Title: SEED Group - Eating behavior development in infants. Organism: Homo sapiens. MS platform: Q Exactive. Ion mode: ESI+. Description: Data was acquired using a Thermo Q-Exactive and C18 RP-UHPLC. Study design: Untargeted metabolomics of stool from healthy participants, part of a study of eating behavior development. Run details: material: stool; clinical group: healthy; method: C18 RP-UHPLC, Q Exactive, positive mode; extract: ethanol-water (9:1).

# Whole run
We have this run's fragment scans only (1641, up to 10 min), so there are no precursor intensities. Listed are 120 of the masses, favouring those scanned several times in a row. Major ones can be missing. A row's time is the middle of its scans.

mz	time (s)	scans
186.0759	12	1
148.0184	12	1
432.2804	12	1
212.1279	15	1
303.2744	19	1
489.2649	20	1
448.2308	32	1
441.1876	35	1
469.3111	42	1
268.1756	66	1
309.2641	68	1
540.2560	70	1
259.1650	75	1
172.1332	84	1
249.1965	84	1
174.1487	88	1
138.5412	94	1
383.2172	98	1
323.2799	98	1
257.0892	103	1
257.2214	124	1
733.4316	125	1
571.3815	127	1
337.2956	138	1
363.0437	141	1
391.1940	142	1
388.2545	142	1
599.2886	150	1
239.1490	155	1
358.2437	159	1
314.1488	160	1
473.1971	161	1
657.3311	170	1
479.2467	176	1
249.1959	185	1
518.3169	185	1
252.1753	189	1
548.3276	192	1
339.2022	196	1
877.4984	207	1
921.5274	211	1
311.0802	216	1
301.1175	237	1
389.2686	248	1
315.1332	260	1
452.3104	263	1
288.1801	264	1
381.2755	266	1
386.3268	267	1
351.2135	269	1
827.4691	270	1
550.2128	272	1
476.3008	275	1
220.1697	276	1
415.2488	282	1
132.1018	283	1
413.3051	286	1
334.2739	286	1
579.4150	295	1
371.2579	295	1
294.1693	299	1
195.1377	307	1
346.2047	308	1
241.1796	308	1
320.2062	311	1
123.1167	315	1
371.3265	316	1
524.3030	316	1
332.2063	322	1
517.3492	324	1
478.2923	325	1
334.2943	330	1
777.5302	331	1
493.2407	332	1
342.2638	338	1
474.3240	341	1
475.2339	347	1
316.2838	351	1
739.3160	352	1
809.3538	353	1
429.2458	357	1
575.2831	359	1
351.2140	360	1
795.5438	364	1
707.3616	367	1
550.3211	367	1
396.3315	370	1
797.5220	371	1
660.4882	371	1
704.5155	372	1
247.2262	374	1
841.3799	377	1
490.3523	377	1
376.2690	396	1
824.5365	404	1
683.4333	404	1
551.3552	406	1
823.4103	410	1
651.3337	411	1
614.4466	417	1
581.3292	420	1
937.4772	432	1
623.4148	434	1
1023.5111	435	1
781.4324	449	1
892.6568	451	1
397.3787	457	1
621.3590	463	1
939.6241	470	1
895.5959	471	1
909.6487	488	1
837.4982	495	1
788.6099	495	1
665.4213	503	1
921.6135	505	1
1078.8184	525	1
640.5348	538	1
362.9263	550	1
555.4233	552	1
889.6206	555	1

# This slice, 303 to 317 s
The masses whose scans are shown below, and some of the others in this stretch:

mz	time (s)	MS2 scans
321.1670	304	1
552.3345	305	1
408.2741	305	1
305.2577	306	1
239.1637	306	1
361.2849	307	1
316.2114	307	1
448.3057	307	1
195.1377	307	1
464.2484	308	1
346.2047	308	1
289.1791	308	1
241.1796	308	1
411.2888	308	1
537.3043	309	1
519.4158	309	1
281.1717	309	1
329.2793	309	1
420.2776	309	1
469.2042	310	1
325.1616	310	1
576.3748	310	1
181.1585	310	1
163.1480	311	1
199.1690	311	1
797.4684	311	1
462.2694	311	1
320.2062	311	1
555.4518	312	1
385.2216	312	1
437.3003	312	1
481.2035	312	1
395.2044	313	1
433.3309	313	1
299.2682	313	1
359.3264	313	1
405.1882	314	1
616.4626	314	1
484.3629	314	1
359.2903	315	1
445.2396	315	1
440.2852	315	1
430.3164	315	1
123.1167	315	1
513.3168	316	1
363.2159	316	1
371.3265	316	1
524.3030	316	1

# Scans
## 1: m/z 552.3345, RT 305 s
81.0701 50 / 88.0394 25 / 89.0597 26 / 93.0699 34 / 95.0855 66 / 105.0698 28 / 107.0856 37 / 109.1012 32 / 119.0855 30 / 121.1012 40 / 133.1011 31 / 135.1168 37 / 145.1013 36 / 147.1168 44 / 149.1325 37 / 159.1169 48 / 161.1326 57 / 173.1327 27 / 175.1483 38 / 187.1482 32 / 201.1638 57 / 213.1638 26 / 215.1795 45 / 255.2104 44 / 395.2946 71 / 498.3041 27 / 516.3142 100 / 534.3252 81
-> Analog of Cys-UDCA (CC(CCC(=O)NC(CS)C(=O)O)C1CCC2C3C(O)CC4CC(O)CCC4(C)C3CCC12C); mass difference +56.0262, +C3H4O. That gives C30H49NO6S ([M+H]+). The link is tentative.
Fragment ions:
- 81.0701 C6H9+
- 93.0699 C7H9+
- 95.0855 C7H11+
- 105.0698 C8H9+
- 107.0856 C8H11+
- 109.1012 C8H13+
- 119.0855 C9H11+
- 135.1168 C10H15+
- 145.1013 C11H13+
- 147.1168 C11H15+
- 149.1325 C11H17+
- 159.1169 C12H15+
- 161.1326 C12H17+
- 173.1327 C13H17+
- 175.1483 C13H19+
- 187.1482 C14H19+
- 201.1638 C15H21+
- 213.1638 C16H21+
- 215.1795 C16H23+
- 255.2104 C19H27+
- 395.2946 C27H39O2+
- 516.3142 C30H46NO4S+ (2 H2O lost)

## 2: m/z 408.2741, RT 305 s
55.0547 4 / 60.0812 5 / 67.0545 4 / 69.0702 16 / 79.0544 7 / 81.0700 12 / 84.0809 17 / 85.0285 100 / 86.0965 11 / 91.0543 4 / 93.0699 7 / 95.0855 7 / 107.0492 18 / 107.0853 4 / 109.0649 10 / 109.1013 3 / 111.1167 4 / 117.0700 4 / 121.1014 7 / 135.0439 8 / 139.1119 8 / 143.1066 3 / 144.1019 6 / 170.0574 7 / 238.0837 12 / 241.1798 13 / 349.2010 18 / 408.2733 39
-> [M+H]+ of CAR 16:4;O, C23H37NO5 (rule-based lipid annotation). Only the carbons, unsaturation and extra oxygens of the chain are known.
Fragment ions:
- 60.0812 C3H10N+
- 67.0545 C5H7+
- 69.0702 C5H9+
- 79.0544 C6H7+
- 81.0700 C6H9+
- 84.0809 C5H10N+
- 85.0285 C4H5O2+
- 86.0965 C5H12N+
- 93.0699 C7H9+
- 95.0855 C7H11+
- 107.0492 C7H7O+
- 107.0853 C8H11+
- 109.0649 C7H9O+
- 135.0439 C8H7O2+
- 139.1119 C9H15O+
- 144.1019 C7H14NO2+
- 238.0837 C12H14O5+•
- 241.1798 C14H25O3+
- 349.2010 C20H29O5+ (C3H9N lost)
- 408.2733 precursor

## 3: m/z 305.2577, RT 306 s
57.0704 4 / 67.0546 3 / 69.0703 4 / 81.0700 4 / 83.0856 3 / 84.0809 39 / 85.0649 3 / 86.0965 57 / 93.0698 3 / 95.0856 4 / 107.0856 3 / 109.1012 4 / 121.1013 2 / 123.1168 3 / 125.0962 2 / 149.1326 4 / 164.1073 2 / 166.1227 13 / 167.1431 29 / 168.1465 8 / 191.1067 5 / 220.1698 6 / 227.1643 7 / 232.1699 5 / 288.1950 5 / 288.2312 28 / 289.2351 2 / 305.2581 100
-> Ion formula probably C19H33N2O+.
Fragment ions:
- 57.0704 C4H9+
- 67.0546 C5H7+
- 69.0703 C5H9+
- 81.0700 C6H9+
- 83.0856 C6H11+
- 84.0809 C5H10N+
- 85.0649 C5H9O+
- 86.0965 C5H12N+
- 93.0698 C7H9+
- 95.0856 C7H11+
- 107.0856 C8H11+
- 109.1012 C8H13+
- 123.1168 C9H15+
- 125.0962 C8H13O+
- 149.1326 C11H17+
- 166.1227 C10H16NO+
- 167.1431 C11H19O+
- 220.1698 C14H22NO+ (C5H11N lost)
- 232.1699 C15H22NO+ (C4H11N lost)
- 288.2312 C19H30NO+ (NH3 lost)
- 305.2581 precursor

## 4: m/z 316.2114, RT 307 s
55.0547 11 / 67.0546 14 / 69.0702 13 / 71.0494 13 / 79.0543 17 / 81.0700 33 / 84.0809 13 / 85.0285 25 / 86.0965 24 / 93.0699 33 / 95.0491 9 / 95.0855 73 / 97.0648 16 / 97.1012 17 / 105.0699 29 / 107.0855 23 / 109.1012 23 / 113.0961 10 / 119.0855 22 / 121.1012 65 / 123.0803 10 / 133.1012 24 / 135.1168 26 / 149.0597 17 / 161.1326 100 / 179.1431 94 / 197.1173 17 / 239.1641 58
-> The ion is C16H30NO5+.
Fragment ions:
- 55.0547 C4H7+
- 67.0546 C5H7+
- 69.0702 C5H9+
- 71.0494 C4H7O+
- 79.0543 C6H7+
- 81.0700 C6H9+
- 85.0285 C4H5O2+
- 93.0699 C7H9+
- 95.0491 C6H7O+
- 95.0855 C7H11+
- 97.0648 C6H9O+
- 97.1012 C7H13+
- 105.0699 C8H9+
- 107.0855 C8H11+
- 109.1012 C8H13+
- 113.0961 C7H13O+
- 119.0855 C9H11+
- 123.0803 C8H11O+
- 135.1168 C10H15+
- 149.0597 C9H9O2+
- 161.1326 C12H17+
- 179.1431 C12H19O+
- 197.1173 C11H17O3+
- 239.1641 C14H23O3+ (C2H7NO2 lost)

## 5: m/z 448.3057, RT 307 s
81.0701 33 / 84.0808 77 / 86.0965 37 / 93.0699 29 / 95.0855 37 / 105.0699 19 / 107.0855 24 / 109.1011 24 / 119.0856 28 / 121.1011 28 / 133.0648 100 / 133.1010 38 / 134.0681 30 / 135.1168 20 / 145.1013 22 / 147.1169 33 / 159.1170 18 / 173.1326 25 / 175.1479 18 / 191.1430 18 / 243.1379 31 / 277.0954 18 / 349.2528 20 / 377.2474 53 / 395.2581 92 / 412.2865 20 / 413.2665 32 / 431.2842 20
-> The ion is C26H42NO5+.
Fragment ions:
- 81.0701 C6H9+
- 93.0699 C7H9+
- 95.0855 C7H11+
- 105.0699 C8H9+
- 107.0855 C8H11+
- 109.1011 C8H13+
- 119.0856 C9H11+
- 133.0648 C9H9O+
- 135.1168 C10H15+
- 145.1013 C11H13+
- 147.1169 C11H15+
- 159.1170 C12H15+
- 173.1326 C13H17+
- 175.1479 C13H19+
- 191.1430 C13H19O+
- 243.1379 C16H19O2+
- 349.2528 C25H33O+
- 377.2474 C26H33O2+
- 395.2581 C26H35O3+ (2 H2O + NH3 lost)
- 412.2865 C26H38NO3+ (2 H2O lost)
- 413.2665 C26H37O4+ (H2O + NH3 lost)

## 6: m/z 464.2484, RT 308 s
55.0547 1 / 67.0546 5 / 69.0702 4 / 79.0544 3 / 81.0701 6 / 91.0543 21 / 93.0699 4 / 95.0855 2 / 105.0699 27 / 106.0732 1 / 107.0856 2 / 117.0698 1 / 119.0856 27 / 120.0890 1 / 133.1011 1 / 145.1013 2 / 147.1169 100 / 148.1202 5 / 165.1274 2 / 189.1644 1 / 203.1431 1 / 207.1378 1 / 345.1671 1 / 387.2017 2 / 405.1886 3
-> C21H38NO10+; most likely C21H34O10 as [M+NH4]+. No structure assigned. Likely class: Carboxylic acids and derivatives.
Fragment ions:
- 67.0546 C5H7+
- 69.0702 C5H9+
- 81.0701 C6H9+
- 91.0543 C7H7+
- 105.0699 C8H9+
- 119.0856 C9H11+
- 147.1169 C11H15+

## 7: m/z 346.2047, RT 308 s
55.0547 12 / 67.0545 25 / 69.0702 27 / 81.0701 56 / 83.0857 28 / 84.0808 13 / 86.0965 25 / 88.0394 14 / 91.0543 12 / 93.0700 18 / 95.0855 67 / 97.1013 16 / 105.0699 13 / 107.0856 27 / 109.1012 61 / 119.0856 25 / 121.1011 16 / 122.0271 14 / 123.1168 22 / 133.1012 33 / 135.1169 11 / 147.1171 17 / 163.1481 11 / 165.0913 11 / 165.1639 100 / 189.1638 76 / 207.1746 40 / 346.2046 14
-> The ion is C17H32NO4S+.
Fragment ions:
- 55.0547 C4H7+
- 67.0545 C5H7+
- 69.0702 C5H9+
- 81.0701 C6H9+
- 83.0857 C6H11+
- 84.0808 C5H10N+
- 86.0965 C5H12N+
- 88.0394 C3H6NO2+
- 91.0543 C7H7+
- 93.0700 C7H9+
- 95.0855 C7H11+
- 97.1013 C7H13+
- 105.0699 C8H9+
- 107.0856 C8H11+
- 109.1012 C8H13+
- 119.0856 C9H11+
- 122.0271 C3H8NO2S+
- 123.1168 C9H15+
- 135.1169 C10H15+
- 147.1171 C11H15+
- 163.1481 C12H19+
- 165.0913 C10H13O2+
- 165.1639 C12H21+
- 189.1638 C14H21+
- 207.1746 C14H23O+
- 346.2046 precursor

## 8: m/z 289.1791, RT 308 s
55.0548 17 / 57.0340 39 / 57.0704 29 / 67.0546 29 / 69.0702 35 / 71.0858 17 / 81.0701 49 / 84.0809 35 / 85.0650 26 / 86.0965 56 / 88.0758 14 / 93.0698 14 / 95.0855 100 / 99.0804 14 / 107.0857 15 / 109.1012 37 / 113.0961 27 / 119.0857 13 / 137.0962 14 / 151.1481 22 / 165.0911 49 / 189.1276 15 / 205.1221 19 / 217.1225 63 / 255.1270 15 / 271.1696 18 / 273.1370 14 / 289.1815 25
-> Neutral losses: H2O to 271.1696. By mass alone: 151.1481 C11H19+, 137.0962 C9H13O+, 119.0857 C9H11+, 113.0961 C7H13O+, 109.1012 C8H13+, 107.0857 C8H11+, 99.0804 C6H11O+, 95.0855 C7H11+, 93.0698 C7H9+, 88.0758 C4H10NO+, 86.0965 C5H12N+, 85.0650 C5H9O+, 84.0809 C5H10N+, 81.0701 C6H9+, 71.0858 C5H11+, 69.0702 C5H9+, 67.0546 C5H7+, 57.0704 C4H9+, 57.0340 C3H5O+, 55.0548 C4H7+. Possible markers: 86.0965 (leucine or isoleucine immonium), 84.0809 (lysine or pipecolate immonium). No formula scored well. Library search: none.

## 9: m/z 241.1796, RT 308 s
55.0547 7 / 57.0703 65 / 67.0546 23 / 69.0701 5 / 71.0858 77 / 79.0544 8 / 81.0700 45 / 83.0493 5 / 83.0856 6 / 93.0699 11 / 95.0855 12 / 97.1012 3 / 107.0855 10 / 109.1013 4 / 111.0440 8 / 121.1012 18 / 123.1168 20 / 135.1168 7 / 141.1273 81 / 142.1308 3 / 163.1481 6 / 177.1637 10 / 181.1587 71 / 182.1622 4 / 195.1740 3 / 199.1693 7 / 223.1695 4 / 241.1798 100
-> The ion is C14H25O3+.
Fragment ions:
- 55.0547 C4H7+
- 57.0703 C4H9+
- 67.0546 C5H7+
- 69.0701 C5H9+
- 71.0858 C5H11+
- 79.0544 C6H7+
- 81.0700 C6H9+
- 83.0493 C5H7O+
- 83.0856 C6H11+
- 93.0699 C7H9+
- 95.0855 C7H11+
- 97.1012 C7H13+
- 107.0855 C8H11+
- 109.1013 C8H13+
- 111.0440 C6H7O2+
- 123.1168 C9H15+
- 135.1168 C10H15+
- 141.1273 C9H17O+
- 163.1481 C12H19+ (C2H6O3 lost)
- 177.1637 C13H21+ (CH2O2 + H2O lost)
- 181.1587 C12H21O+ (C2H4O2 lost)
- 199.1693 C12H23O2+ (C2H2O lost)
- 223.1695 C14H23O2+ (H2O lost)
- 241.1798 precursor

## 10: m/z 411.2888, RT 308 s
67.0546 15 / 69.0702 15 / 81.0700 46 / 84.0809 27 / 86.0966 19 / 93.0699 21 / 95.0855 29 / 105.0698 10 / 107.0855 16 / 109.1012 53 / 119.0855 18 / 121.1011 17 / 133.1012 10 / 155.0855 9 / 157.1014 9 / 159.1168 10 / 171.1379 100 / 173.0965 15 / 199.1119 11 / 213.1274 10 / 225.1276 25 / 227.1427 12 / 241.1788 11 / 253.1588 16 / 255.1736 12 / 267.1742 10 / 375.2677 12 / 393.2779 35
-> The ion is best explained as C27H39O3+.
Fragment ions:
- 67.0546 C5H7+
- 69.0702 C5H9+
- 81.0700 C6H9+
- 93.0699 C7H9+
- 95.0855 C7H11+
- 105.0698 C8H9+
- 107.0855 C8H11+
- 109.1012 C8H13+
- 119.0855 C9H11+
- 155.0855 C12H11+
- 157.1014 C12H13+
- 159.1168 C12H15+
- 171.1379 C10H19O2+
- 173.0965 C12H13O+
- 199.1119 C14H15O+
- 213.1274 C15H17O+
- 225.1276 C16H17O+
- 227.1427 C16H19O+
- 241.1788 C14H25O3+
- 253.1588 C18H21O+
- 255.1736 C18H23O+
- 267.1742 C19H23O+
- 375.2677 C27H35O+ (2 H2O lost)
- 393.2779 C27H37O2+ (H2O lost)

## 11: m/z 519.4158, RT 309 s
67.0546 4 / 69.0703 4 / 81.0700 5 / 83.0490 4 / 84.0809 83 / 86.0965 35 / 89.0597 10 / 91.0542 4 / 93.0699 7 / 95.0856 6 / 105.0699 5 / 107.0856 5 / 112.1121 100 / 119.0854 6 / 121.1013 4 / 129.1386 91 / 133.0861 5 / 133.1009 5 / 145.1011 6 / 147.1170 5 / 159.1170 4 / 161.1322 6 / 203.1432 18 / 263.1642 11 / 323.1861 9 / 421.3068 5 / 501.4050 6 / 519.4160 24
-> Ion formula probably C31H55N2O4+.
Fragment ions:
- 67.0546 C5H7+
- 81.0700 C6H9+
- 84.0809 C5H10N+
- 86.0965 C5H12N+
- 93.0699 C7H9+
- 95.0856 C7H11+
- 105.0699 C8H9+
- 107.0856 C8H11+
- 112.1121 C7H14N+
- 119.0854 C9H11+
- 129.1386 C7H17N2+
- 145.1011 C11H13+
- 147.1170 C11H15+
- 161.1322 C12H17+
- 203.1432 C14H19O+
- 263.1642 C16H23O3+
- 421.3068 C24H41N2O4+ (C7H14 lost)
- 501.4050 C31H53N2O3+ (H2O lost)
- 519.4160 precursor

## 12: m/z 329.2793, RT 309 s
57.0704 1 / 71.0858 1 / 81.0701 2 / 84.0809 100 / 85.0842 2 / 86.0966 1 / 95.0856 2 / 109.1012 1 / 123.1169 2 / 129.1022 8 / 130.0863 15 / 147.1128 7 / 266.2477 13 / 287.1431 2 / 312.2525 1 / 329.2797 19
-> Putatively Lauroyl Lysine (C18H36N2O3, [M+H]+): CCCCCCCCCCCC(=O)NCCCCC(N)C(=O)O Could also be Lys-C12:0. Compound class: Organic acids and derivatives > Carboxylic acids and derivatives.
Fragment ions:
- 84.0809 C5H10N+
- 129.1022 C6H13N2O+
- 130.0863 C6H12NO2+
- 147.1128 C6H15N2O2+
- 266.2477 C17H32NO+ (CH5NO2 lost)
- 329.2797 precursor

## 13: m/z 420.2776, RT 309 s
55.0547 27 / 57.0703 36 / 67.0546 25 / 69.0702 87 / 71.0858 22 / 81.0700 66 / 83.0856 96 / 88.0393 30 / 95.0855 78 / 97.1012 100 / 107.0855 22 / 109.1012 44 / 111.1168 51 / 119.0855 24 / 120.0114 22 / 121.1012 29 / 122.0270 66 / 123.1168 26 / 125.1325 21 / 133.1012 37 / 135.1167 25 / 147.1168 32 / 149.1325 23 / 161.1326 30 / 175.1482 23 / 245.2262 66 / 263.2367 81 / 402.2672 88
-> C21H42NO5S+; most likely C21H41NO5S as [M+H]+. No structure assigned.
Fragment ions:
- 55.0547 C4H7+
- 57.0703 C4H9+
- 67.0546 C5H7+
- 69.0702 C5H9+
- 71.0858 C5H11+
- 81.0700 C6H9+
- 83.0856 C6H11+
- 88.0393 C3H6NO2+
- 95.0855 C7H11+
- 97.1012 C7H13+
- 107.0855 C8H11+
- 109.1012 C8H13+
- 111.1168 C8H15+
- 119.0855 C9H11+
- 120.0114 C3H6NO2S+
- 122.0270 C3H8NO2S+
- 123.1168 C9H15+
- 125.1325 C9H17+
- 135.1167 C10H15+
- 147.1168 C11H15+
- 149.1325 C11H17+
- 161.1326 C12H17+
- 175.1482 C13H19+
- 245.2262 C18H29+
- 263.2367 C18H31O+
- 402.2672 C21H40NO4S+ (H2O lost)

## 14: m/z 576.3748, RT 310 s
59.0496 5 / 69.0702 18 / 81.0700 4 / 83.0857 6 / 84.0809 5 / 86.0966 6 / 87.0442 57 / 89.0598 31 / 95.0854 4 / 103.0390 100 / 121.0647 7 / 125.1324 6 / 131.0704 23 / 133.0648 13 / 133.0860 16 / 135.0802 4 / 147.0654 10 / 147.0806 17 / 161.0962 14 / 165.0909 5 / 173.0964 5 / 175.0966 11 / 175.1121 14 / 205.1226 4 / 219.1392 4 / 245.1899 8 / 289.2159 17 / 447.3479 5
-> C29H54NO10+; most likely C29H50O10 as [M+NH4]+. No structure assigned.
Fragment ions:
- 59.0496 C3H7O+
- 69.0702 C5H9+
- 81.0700 C6H9+
- 83.0857 C6H11+
- 87.0442 C4H7O2+
- 89.0598 C4H9O2+
- 95.0854 C7H11+
- 103.0390 C4H7O3+
- 121.0647 C8H9O+
- 125.1324 C9H17+
- 131.0704 C6H11O3+
- 133.0648 C9H9O+
- 135.0802 C9H11O+
- 147.0654 C6H11O4+
- 147.0806 C10H11O+
- 161.0962 C11H13O+
- 165.0909 C10H13O2+
- 173.0964 C12H13O+
- 175.0966 C8H15O4+
- 175.1121 C12H15O+
- 205.1226 C13H17O2+
- 245.1899 C17H25O+
- 289.2159 C19H29O2+
- 447.3479 C28H47O4+

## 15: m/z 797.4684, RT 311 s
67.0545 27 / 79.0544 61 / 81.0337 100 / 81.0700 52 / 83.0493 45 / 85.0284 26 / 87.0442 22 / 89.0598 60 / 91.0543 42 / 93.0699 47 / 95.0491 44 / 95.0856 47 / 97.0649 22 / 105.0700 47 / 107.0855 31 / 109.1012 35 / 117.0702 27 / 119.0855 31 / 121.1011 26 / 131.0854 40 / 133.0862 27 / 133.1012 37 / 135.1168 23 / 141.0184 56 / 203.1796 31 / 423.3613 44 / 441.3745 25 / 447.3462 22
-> Level 3: related to the [M+H]+ ion of 1-O-[(2alpha,3beta,5xi,9xi)-3-(Hexopyranuronosyloxy)-2-hydroxy-28-oxoolean-12-en-28-yl]hexopyranose, CC1(C)CCC2(C(=O)OC3OC(CO)C(O)C(O)C3O)CCC3(C)C(=CCC4C5(C)CC(O)C(OC6OC(C(=O)O)C(O)C(O)C6O)C(C)(C)C5CCC43C)C2C1, with +H2 -O (-13.9793 Da). So [M+H]+ of C42H68O14. The scaffold is a hypothesis.
Fragment ions:
- 67.0545 C5H7+
- 79.0544 C6H7+
- 81.0337 C5H5O+
- 81.0700 C6H9+
- 83.0493 C5H7O+
- 85.0284 C4H5O2+
- 91.0543 C7H7+
- 93.0699 C7H9+
- 95.0491 C6H7O+
- 95.0856 C7H11+
- 105.0700 C8H9+
- 107.0855 C8H11+
- 109.1012 C8H13+
- 117.0702 C9H9+
- 119.0855 C9H11+
- 131.0854 C10H11+
- 135.1168 C10H15+
- 141.0184 C6H5O4+
- 203.1796 C15H23+

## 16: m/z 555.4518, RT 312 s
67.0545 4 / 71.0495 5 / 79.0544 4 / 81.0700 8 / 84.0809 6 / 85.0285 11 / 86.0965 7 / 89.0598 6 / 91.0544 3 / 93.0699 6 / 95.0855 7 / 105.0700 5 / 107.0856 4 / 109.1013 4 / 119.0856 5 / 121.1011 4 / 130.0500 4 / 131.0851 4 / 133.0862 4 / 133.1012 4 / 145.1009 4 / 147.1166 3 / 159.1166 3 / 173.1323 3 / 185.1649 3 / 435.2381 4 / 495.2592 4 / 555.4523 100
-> By mass alone: 173.1323 C13H17+, 159.1166 C12H15+, 147.1166 C11H15+, 145.1009 C11H13+, 131.0851 C10H11+, 130.0500 C5H8NO3+, 119.0856 C9H11+, 109.1013 C8H13+, 107.0856 C8H11+, 105.0700 C8H9+, 95.0855 C7H11+, 93.0699 C7H9+, 91.0544 C7H7+, 89.0598 C4H9O2+, 86.0965 C5H12N+, 85.0285 C4H5O2+, 84.0809 C5H10N+, 81.0700 C6H9+, 79.0544 C6H7+, 71.0495 C4H7O+, 67.0545 C5H7+. Possible markers: 91.0544 (benzyl or tropylium), 89.0598 (polyethylene glycol unit), 86.0965 (leucine or isoleucine immonium). No formula scored well. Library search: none.

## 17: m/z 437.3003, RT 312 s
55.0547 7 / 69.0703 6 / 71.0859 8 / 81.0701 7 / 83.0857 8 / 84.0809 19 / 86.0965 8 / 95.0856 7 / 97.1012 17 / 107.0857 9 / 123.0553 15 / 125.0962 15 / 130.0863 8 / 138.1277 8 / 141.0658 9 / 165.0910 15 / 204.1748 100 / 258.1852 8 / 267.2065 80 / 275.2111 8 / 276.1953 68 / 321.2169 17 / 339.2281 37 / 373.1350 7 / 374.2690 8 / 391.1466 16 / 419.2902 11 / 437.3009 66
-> Ion formula probably C24H41N2O5+.
Fragment ions:
- 55.0547 C4H7+
- 69.0703 C5H9+
- 71.0859 C5H11+
- 81.0701 C6H9+
- 83.0857 C6H11+
- 84.0809 C5H10N+
- 86.0965 C5H12N+
- 95.0856 C7H11+
- 97.1012 C7H13+
- 107.0857 C8H11+
- 123.0553 C6H7N2O+
- 125.0962 C8H13O+
- 130.0863 C6H12NO2+
- 138.1277 C9H16N+
- 141.0658 C6H9N2O2+
- 165.0910 C10H13O2+
- 204.1748 C14H22N+
- 258.1852 C17H24NO+
- 267.2065 C15H27N2O2+
- 275.2111 C17H27N2O+
- 276.1953 C17H26NO2+
- 321.2169 C18H29N2O3+
- 339.2281 C18H31N2O4+ (C6H10O lost)
- 374.2690 C23H36NO3+ (CH5NO2 lost)
- 419.2902 C24H39N2O4+ (H2O lost)
- 437.3009 precursor

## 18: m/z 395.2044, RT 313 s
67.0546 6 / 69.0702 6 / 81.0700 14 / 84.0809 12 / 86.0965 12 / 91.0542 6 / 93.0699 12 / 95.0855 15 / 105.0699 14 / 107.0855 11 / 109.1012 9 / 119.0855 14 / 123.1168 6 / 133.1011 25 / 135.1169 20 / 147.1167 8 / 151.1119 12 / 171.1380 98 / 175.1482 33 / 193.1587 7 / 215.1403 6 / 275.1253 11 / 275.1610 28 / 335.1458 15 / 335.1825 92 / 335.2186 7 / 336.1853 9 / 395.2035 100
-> Neutral losses: C2H4O2 to 335.1825. By mass alone: 171.1380 C10H19O2+, 151.1119 C10H15O+, 147.1167 C11H15+, 135.1169 C10H15+, 123.1168 C9H15+, 119.0855 C9H11+, 109.1012 C8H13+, 107.0855 C8H11+, 105.0699 C8H9+, 95.0855 C7H11+, 93.0699 C7H9+, 91.0542 C7H7+, 86.0965 C5H12N+, 84.0809 C5H10N+, 81.0700 C6H9+, 69.0702 C5H9+, 67.0546 C5H7+. No formula scored well. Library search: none.

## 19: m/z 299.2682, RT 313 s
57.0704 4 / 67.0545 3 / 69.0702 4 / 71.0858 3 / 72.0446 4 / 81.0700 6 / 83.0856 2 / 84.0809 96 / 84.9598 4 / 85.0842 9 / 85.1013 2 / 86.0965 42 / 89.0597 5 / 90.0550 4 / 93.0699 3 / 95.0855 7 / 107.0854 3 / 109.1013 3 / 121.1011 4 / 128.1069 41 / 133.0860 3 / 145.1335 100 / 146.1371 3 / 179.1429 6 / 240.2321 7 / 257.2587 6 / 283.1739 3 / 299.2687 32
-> C17H35N2O2+; most likely C17H34N2O2 as [M+H]+. No structure assigned.
Fragment ions:
- 69.0702 C5H9+
- 72.0446 C3H6NO+
- 81.0700 C6H9+
- 84.0809 C5H10N+
- 86.0965 C5H12N+
- 95.0855 C7H11+
- 128.1069 C7H14NO+
- 145.1335 C7H17N2O+
- 240.2321 C15H30NO+ (C2H5NO lost)
- 257.2587 C15H33N2O+ (C2H2O lost)
- 299.2687 precursor
Structure candidates for C17H34N2O2 [M+H]+, most likely first:
- CCCCCCCCCC(=O)NCCCCCNC(C)=O (in silico), p=17%
- not listed, p=83%

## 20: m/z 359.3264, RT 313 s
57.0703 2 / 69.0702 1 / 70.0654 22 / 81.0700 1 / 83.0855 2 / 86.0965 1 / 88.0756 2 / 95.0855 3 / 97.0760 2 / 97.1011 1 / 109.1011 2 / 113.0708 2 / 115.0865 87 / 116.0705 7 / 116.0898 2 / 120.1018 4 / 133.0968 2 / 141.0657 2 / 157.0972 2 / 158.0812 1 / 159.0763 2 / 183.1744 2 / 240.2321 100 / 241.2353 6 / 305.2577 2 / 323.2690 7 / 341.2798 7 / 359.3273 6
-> Ion formula probably C20H43N2O3+.
Fragment ions:
- 70.0654 C4H8N+
- 115.0865 C5H11N2O+
- 116.0705 C5H10NO2+
- 120.1018 C5H14NO2+
- 240.2321 C15H30NO+
- 359.3273 precursor

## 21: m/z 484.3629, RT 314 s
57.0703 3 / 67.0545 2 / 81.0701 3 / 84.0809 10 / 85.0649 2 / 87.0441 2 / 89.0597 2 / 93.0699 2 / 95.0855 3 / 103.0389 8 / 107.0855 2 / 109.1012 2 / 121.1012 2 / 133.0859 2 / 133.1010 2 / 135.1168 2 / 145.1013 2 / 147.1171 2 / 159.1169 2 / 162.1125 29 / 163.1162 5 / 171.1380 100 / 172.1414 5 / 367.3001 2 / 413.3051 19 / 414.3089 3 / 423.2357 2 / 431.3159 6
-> The ion is C27H50NO6+. Likely class: Steroids and steroid derivatives.
Fragment ions:
- 103.0389 C4H7O3+
- 162.1125 C7H16NO3+
- 171.1380 C10H19O2+
- 413.3051 C27H41O3+
- 431.3159 C27H43O4+ (2 H2O + NH3 lost)

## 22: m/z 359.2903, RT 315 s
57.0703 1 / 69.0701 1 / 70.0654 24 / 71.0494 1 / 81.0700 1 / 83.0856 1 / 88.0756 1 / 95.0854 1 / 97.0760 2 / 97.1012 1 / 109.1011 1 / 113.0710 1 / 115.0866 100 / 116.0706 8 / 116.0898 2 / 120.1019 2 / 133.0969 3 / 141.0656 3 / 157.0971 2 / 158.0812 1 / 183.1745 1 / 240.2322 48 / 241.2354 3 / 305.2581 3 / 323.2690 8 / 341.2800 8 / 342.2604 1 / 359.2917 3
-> Tentatively 3-hydroxytetradecanoyl ornithine, CCCCCCCCCCCC(O)CC(=O)NC(CCCN)C(=O)O or a related isomer (C19H38N2O4, [M+H]+).
Fragment ions:
- 70.0654 C4H8N+
- 115.0866 C5H11N2O+
- 116.0706 C5H10NO2+
- 240.2322 C15H30NO+
- 323.2690 C19H35N2O2+ (2 H2O lost)
- 341.2800 C19H37N2O3+ (H2O lost)
- 359.2917 precursor

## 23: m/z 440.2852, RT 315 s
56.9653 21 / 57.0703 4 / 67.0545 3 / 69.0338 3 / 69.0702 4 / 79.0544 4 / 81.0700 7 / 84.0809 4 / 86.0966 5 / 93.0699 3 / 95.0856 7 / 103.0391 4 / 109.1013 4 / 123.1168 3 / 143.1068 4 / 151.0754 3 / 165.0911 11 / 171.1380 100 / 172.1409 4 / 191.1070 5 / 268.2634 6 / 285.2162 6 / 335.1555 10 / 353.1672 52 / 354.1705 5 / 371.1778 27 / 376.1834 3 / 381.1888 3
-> C20H42NO9+; most likely C20H38O9 as [M+NH4]+. No structure assigned.
Fragment ions:
- 81.0700 C6H9+
- 95.0856 C7H11+
- 109.1013 C8H13+
- 165.0911 C10H13O2+
- 171.1380 C10H19O2+
- 191.1070 C12H15O2+
- 268.2634 C17H34NO+
Structure candidates for C20H38O9 [M+NH4]+, most likely first:
- CCCCCCCC(=O)OCCOCCOCCOCCOCCOCC(=O)O, p=48%
- CCCCC(CC)C(=O)OCCOCCOCCOCCOCCOCC(=O)O, p=14%
- not listed, p=38%

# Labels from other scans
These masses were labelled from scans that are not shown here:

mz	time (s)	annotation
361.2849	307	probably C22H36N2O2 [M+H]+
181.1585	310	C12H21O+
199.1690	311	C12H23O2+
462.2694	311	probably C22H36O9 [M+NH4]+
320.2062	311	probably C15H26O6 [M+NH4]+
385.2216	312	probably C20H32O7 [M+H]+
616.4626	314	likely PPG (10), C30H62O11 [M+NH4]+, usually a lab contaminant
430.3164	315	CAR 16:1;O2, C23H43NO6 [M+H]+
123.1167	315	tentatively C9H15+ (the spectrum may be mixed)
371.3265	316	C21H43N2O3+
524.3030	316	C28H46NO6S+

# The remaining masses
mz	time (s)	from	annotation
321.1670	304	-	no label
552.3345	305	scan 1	probably C30H49NO6S [M+H]+
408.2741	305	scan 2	CAR 16:4;O, C23H37NO5 [M+H]+
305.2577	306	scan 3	tentatively C19H33N2O+
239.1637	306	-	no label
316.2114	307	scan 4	C16H30NO5+
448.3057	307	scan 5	C26H42NO5+
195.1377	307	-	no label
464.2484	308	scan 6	probably C21H34O10 [M+NH4]+
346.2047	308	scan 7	C17H32NO4S+
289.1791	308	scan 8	no label
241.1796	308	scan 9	C14H25O3+
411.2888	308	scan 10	C27H39O3+
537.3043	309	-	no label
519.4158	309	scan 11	tentatively C31H55N2O4+
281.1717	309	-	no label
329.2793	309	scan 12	putatively Lauroyl Lysine or an isomer, C18H36N2O3 [M+H]+
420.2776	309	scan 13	probably C21H41NO5S [M+H]+
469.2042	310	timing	probably [M+Na]+ of the molecule that gives 464.2484 (C21H34O10)
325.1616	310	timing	probably [M+Na]+ of the molecule that gives 320.2062 (C15H26O6)
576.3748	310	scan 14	probably C29H50O10 [M+NH4]+
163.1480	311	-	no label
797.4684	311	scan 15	probably C42H68O14 [M+H]+
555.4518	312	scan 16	no label
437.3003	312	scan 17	tentatively C24H41N2O5+
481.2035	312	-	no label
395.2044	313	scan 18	no label
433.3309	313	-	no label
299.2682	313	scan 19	probably C17H34N2O2 [M+H]+
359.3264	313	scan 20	tentatively C20H43N2O3+
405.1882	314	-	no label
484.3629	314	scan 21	C27H50NO6+
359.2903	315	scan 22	tentatively 3-hydroxytetradecanoyl ornithine or an isomer, C19H38N2O4 [M+H]+
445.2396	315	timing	probably [M+Na]+ of the molecule that gives 440.2852 (C20H38O9)
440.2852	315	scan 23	probably C20H38O9 [M+NH4]+
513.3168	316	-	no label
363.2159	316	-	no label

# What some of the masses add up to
- At 308 s, 2 masses probably come from one molecule, C21H34O10: 464.2484 [M+NH4]+ and 469.2042 [M+Na]+.
- At 311 s, 2 masses probably come from one molecule, C15H26O6: 320.2062 [M+NH4]+ and 325.1616 [M+Na]+.
- At 315 s, 2 masses probably come from one molecule, C20H38O9: 440.2852 [M+NH4]+ and 445.2396 [M+Na]+.